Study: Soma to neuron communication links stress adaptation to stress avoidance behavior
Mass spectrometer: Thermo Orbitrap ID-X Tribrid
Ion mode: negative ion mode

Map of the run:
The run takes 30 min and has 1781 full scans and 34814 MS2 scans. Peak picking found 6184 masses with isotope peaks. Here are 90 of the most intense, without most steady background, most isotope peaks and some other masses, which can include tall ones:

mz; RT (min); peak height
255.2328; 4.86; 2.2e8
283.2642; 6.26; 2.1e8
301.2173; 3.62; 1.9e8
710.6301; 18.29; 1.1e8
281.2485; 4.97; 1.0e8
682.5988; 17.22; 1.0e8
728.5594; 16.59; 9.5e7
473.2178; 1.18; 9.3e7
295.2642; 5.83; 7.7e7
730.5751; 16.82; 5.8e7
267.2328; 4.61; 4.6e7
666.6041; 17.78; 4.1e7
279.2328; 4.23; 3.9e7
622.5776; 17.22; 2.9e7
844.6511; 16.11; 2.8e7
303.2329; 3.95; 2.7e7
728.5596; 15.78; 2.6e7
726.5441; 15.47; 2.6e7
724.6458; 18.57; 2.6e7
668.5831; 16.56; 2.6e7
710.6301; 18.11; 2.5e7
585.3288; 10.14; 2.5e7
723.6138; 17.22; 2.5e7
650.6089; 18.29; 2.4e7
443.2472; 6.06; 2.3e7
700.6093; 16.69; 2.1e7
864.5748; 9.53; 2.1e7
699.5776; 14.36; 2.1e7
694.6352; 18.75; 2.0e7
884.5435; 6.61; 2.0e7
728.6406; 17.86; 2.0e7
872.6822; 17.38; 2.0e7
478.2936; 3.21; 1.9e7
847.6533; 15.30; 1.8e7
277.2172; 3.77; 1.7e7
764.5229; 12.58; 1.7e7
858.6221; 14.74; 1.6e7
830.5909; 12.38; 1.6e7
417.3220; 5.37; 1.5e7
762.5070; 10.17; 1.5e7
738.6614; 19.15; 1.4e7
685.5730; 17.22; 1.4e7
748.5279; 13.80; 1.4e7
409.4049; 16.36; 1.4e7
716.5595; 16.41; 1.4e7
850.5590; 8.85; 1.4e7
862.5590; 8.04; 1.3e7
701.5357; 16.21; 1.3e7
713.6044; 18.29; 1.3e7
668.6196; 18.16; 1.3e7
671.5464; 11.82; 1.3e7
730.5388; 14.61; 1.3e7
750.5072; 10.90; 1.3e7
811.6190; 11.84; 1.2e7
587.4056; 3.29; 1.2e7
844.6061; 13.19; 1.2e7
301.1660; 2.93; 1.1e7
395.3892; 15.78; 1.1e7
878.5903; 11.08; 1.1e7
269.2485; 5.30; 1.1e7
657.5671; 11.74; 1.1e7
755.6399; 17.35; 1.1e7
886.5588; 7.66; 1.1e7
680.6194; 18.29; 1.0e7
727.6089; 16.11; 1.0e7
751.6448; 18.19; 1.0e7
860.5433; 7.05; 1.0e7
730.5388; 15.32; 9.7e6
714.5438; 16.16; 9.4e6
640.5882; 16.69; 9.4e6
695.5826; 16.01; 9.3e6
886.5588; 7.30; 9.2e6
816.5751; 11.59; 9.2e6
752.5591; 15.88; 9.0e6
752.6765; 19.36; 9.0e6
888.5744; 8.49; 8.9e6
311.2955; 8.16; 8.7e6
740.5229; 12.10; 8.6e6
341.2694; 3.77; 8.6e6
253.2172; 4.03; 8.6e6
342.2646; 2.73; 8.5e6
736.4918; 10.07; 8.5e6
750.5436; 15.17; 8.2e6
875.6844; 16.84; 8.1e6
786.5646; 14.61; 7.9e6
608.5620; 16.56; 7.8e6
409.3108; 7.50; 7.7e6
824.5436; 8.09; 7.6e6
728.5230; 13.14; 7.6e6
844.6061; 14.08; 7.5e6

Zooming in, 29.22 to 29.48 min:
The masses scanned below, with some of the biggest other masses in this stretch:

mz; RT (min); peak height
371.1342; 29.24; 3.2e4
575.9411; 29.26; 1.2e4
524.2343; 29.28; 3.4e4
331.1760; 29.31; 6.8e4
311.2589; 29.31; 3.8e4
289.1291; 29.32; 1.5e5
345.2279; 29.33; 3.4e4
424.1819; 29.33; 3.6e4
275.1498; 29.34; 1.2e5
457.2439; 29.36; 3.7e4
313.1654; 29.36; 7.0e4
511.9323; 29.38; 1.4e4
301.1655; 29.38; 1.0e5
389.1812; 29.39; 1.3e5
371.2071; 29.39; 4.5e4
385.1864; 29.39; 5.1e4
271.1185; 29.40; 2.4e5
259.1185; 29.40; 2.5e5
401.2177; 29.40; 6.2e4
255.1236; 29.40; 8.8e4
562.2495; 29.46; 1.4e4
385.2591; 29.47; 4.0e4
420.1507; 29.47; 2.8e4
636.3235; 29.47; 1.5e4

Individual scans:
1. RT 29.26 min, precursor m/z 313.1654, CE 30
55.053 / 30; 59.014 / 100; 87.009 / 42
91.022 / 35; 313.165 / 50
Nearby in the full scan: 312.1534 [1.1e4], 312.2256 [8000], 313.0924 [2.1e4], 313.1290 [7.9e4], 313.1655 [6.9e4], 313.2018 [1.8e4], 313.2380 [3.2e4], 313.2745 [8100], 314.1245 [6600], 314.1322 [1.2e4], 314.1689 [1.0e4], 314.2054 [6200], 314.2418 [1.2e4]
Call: Composition C16H25O6-; not identified further. Estimated probability 0.91.
Assigned peaks:
59.014 = C2H3O2-
87.009 = C3H3O3-
313.165 = C16H25O6- precursor

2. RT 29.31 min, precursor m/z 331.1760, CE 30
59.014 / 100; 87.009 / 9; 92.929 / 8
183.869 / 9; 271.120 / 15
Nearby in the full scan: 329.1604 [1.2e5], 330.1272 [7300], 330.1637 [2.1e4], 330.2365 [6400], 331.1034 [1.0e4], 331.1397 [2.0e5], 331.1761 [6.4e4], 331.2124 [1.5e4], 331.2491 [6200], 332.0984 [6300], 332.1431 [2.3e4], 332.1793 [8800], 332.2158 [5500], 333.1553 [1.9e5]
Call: Composition C16H27O7-; not identified further. Estimated probability 0.98.
Assigned peaks:
59.014 = C2H3O2-
87.009 = C3H3O3-

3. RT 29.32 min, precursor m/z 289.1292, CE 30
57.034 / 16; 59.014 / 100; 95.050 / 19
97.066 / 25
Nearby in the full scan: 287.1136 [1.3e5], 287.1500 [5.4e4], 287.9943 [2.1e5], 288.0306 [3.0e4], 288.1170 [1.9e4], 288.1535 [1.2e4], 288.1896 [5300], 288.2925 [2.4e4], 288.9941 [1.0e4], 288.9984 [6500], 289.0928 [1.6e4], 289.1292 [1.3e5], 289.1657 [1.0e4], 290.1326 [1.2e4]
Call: Composition C13H21O7-; not identified further. Estimated probability 0.96.
Assigned peaks:
57.034 = C3H5O-
59.014 = C2H3O2-
95.050 = C6H7O-
97.066 = C6H9O-

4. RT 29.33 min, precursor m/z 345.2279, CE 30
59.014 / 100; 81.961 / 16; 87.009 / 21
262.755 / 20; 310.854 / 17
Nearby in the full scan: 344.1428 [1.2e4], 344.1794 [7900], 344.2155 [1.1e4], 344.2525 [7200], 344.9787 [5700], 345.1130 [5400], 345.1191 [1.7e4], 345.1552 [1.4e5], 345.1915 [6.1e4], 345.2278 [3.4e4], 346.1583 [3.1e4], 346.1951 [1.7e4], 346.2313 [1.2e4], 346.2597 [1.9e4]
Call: Composition C18H33O6-; not identified further. Estimated probability 0.96.
Assigned peaks:
59.014 = C2H3O2-
87.009 = C3H3O3-

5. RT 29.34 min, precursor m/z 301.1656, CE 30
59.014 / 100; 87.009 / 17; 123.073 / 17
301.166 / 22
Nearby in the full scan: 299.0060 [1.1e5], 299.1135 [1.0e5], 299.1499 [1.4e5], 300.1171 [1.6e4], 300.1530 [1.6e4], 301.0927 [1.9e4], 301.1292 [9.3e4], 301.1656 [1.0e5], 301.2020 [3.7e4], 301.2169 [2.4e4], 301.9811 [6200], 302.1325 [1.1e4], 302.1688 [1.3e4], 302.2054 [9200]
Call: Composition C15H25O6-; not identified further. Estimated probability 0.94.
Assigned peaks:
59.014 = C2H3O2-
87.009 = C3H3O3-
301.166 = C15H25O6- precursor

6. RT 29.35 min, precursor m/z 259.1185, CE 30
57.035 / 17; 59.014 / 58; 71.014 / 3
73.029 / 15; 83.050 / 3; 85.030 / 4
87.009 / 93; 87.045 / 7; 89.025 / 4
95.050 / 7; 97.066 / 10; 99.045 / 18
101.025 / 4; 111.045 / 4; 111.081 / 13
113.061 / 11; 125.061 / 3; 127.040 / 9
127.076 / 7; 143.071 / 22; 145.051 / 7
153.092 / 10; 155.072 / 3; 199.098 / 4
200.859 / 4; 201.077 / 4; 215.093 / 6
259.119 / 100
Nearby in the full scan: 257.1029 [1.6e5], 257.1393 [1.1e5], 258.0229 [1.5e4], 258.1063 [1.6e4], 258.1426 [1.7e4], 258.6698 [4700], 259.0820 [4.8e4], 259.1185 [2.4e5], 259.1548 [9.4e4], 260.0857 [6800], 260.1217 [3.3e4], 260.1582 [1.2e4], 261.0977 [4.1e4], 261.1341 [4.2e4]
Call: Composition C12H19O6-; not identified further. Estimated probability 0.99.
Assigned peaks:
57.035 = C3H5O-
59.014 = C2H3O2-
73.029 = C3H5O2-
85.030 = C4H5O2-
87.009 = C3H3O3-
87.045 = C4H7O2-
89.025 = C3H5O3-
95.050 = C6H7O-
97.066 = C6H9O-
99.045 = C5H7O2-
101.025 = C4H5O3-
111.081 = C7H11O-
113.061 = C6H9O2-
127.040 = C6H7O3-
127.076 = C7H11O2-
143.071 = C7H11O3-
145.051 = C6H9O4-
153.092 = C9H13O2-
215.093 = C10H15O5-
259.119 = C12H19O6- precursor

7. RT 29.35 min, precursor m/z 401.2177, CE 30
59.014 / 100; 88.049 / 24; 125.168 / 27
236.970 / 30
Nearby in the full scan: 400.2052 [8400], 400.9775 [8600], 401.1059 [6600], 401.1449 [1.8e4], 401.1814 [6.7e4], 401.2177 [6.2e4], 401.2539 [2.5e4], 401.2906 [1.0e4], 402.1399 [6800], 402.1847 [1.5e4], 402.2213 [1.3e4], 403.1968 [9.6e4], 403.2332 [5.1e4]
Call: Composition C20H33O8-; not identified further. Estimated probability 0.96.
Assigned peaks:
59.014 = C2H3O2-

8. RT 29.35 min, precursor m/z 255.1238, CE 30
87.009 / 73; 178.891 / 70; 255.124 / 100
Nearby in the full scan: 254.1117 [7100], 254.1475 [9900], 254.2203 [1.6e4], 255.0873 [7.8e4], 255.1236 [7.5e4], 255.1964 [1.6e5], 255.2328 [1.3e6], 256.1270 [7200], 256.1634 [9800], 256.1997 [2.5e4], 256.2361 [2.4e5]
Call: Composition C13H19O5-; not identified further. A better scan would help confirm this. Estimated probability 0.94. The spectrum may be mixed.
Assigned peaks:
87.009 = C3H3O3-
255.124 = C13H19O5- precursor

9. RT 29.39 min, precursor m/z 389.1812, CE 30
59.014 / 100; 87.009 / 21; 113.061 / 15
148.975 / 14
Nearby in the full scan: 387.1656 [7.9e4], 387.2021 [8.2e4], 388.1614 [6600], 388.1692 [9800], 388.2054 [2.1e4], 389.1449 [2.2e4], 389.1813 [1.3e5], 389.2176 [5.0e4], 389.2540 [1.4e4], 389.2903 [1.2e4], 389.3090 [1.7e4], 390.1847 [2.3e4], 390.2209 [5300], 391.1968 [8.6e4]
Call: Composition C18H29O9-; not identified further. Estimated probability 0.98.
Assigned peaks:
59.014 = C2H3O2-
87.009 = C3H3O3-
113.061 = C6H9O2-

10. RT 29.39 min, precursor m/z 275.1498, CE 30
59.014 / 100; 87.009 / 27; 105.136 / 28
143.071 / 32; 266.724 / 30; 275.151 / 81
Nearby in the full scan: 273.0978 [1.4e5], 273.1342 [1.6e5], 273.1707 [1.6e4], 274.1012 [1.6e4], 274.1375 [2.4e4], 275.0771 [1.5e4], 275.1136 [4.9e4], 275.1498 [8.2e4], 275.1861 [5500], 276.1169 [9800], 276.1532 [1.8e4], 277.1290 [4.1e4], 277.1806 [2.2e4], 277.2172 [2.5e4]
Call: Composition C13H23O6-; not identified further. Estimated probability 0.93.
Assigned peaks:
59.014 = C2H3O2-
87.009 = C3H3O3-
143.071 = C7H11O3-
275.151 = C13H23O6- precursor

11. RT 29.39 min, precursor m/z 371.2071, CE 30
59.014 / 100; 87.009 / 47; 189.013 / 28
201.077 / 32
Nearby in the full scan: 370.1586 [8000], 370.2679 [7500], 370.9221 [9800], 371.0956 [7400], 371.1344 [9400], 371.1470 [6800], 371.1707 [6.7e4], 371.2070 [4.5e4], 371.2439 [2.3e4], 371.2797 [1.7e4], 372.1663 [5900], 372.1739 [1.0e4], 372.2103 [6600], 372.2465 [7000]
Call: Composition C19H31O7-; not identified further. Estimated probability 0.96.
Assigned peaks:
59.014 = C2H3O2-
87.009 = C3H3O3-
201.077 = C9H13O5-

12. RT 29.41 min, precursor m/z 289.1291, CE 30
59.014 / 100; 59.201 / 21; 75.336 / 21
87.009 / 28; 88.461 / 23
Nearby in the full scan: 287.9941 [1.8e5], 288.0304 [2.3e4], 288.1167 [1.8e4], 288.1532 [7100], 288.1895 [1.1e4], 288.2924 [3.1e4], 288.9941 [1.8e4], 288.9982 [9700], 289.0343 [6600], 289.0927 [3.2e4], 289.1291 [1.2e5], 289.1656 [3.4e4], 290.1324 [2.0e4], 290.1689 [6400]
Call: Composition C13H21O7-; not identified further. Estimated probability 0.93.
Assigned peaks:
59.014 = C2H3O2-
87.009 = C3H3O3-

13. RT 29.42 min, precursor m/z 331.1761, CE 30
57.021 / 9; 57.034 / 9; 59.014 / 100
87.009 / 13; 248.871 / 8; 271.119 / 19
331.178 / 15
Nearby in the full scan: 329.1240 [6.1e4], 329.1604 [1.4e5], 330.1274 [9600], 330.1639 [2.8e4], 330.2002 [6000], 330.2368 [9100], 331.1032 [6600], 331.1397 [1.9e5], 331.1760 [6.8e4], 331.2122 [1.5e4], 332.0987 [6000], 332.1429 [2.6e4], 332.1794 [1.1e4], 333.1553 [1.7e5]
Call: Composition C16H27O7-; not identified further. Estimated probability 0.98.
Assigned peaks:
57.034 = C3H5O-
59.014 = C2H3O2-
87.009 = C3H3O3-
271.119 = C13H19O6-
331.178 = C16H27O7- precursor

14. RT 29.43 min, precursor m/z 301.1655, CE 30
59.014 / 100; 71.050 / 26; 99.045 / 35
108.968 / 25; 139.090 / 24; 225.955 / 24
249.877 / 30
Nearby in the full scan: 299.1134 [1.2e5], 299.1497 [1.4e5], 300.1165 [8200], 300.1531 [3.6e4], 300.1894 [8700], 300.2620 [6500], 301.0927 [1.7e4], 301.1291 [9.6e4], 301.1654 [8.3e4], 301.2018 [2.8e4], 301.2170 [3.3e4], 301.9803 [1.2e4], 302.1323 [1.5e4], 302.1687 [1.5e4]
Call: Best ion formula, uncertain: C15H25O6-. Estimated probability 0.85. The spectrum may be mixed.
Assigned peaks:
59.014 = C2H3O2-
71.050 = C4H7O-
99.045 = C5H7O2-

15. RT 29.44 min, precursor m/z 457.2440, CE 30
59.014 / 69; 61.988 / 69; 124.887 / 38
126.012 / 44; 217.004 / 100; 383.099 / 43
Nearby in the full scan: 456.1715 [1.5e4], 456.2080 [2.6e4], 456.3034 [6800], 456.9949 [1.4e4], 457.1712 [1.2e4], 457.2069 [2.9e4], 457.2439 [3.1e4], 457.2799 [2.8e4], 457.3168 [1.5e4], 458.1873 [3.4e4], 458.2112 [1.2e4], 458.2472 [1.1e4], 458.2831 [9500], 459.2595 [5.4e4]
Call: Best ion formula, uncertain: C23H37O9-. This ion alone may not settle the call. Much of the strong signal is not assigned to this ion. The spectrum may be mixed.

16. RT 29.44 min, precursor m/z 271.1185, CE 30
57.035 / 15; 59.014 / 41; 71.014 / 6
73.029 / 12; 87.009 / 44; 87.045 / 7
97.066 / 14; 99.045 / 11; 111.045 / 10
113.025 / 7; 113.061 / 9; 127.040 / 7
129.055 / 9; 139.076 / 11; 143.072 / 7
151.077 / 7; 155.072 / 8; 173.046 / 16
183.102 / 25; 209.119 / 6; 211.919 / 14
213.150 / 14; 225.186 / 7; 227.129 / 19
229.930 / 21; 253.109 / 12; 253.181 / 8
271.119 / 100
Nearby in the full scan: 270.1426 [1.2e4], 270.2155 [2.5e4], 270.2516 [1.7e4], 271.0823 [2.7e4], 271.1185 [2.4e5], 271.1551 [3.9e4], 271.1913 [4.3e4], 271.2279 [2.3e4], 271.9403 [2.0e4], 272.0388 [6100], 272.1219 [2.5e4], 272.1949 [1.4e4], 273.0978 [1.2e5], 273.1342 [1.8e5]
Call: Composition C13H19O6-; not identified further. Estimated probability 0.98.
Assigned peaks:
57.035 = C3H5O-
59.014 = C2H3O2-
71.014 = C3H3O2-
73.029 = C3H5O2-
87.009 = C3H3O3-
87.045 = C4H7O2-
97.066 = C6H9O-
99.045 = C5H7O2-
111.045 = C6H7O2-
113.025 = C5H5O3-
113.061 = C6H9O2-
127.040 = C6H7O3-
129.055 = C6H9O3-
139.076 = C8H11O2-
143.072 = C7H11O3-
151.077 = C9H11O2-
155.072 = C8H11O3-
173.046 = C7H9O5-
183.102 = C10H15O3-
209.119 = C12H17O3-
227.129 = C12H19O4-
253.109 = C13H17O5-
271.119 = C13H19O6- precursor

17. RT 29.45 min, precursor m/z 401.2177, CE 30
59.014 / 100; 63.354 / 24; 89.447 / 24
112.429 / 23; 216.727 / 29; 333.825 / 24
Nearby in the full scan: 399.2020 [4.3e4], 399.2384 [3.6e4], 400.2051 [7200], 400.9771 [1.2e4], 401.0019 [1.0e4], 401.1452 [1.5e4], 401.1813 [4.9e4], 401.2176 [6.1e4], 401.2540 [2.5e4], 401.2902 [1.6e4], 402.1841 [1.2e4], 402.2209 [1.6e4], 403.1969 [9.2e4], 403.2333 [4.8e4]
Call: Composition C20H33O8-; not identified further. A better scan would help confirm this. Much of the strong signal is not assigned to this ion. The spectrum may be mixed.

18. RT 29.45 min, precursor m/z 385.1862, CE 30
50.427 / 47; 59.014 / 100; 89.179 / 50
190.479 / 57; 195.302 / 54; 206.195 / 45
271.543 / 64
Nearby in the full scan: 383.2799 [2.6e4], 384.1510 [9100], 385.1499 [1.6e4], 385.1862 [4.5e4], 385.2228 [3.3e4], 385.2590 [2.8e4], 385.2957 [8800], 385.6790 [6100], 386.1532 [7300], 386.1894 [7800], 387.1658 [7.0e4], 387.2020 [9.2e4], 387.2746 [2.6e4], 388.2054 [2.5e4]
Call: Best ion formula, uncertain: C19H29O8-. A better scan would help confirm this. Much of the strong signal is not assigned to this ion. The spectrum may be mixed.

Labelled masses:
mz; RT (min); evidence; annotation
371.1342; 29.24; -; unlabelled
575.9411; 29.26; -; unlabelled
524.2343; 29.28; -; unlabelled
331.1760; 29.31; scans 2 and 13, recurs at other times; C16H27O7- (perhaps background, or a peak's tail)
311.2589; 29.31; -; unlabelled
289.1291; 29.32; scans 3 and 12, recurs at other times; C13H21O7- (perhaps background, or a peak's tail)
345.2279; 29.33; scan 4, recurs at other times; C18H33O6- (perhaps background, or a peak's tail)
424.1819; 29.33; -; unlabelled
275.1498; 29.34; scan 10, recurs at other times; C13H23O6- (perhaps background, or a peak's tail)
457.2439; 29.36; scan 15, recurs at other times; tentatively C23H37O9- (the spectrum may be mixed) (perhaps background, or a peak's tail)
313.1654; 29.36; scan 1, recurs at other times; C16H25O6- (perhaps background, or a peak's tail)
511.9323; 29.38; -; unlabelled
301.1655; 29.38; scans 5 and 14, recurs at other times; C15H25O6- (perhaps background, or a peak's tail)
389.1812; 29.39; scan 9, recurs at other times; C18H29O9- (perhaps background, or a peak's tail)
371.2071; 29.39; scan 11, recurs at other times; C19H31O7- (perhaps background, or a peak's tail)
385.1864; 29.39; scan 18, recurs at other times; tentatively C19H29O8- (the spectrum may be mixed) (perhaps background, or a peak's tail)
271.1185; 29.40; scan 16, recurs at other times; C13H19O6- (perhaps background, or a peak's tail)
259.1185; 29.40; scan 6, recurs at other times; C12H19O6- (perhaps background, or a peak's tail)
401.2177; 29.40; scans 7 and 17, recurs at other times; C20H33O8- (perhaps background, or a peak's tail)
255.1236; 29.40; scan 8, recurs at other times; probably C13H19O5- (the spectrum may be mixed) (perhaps background, or a peak's tail)
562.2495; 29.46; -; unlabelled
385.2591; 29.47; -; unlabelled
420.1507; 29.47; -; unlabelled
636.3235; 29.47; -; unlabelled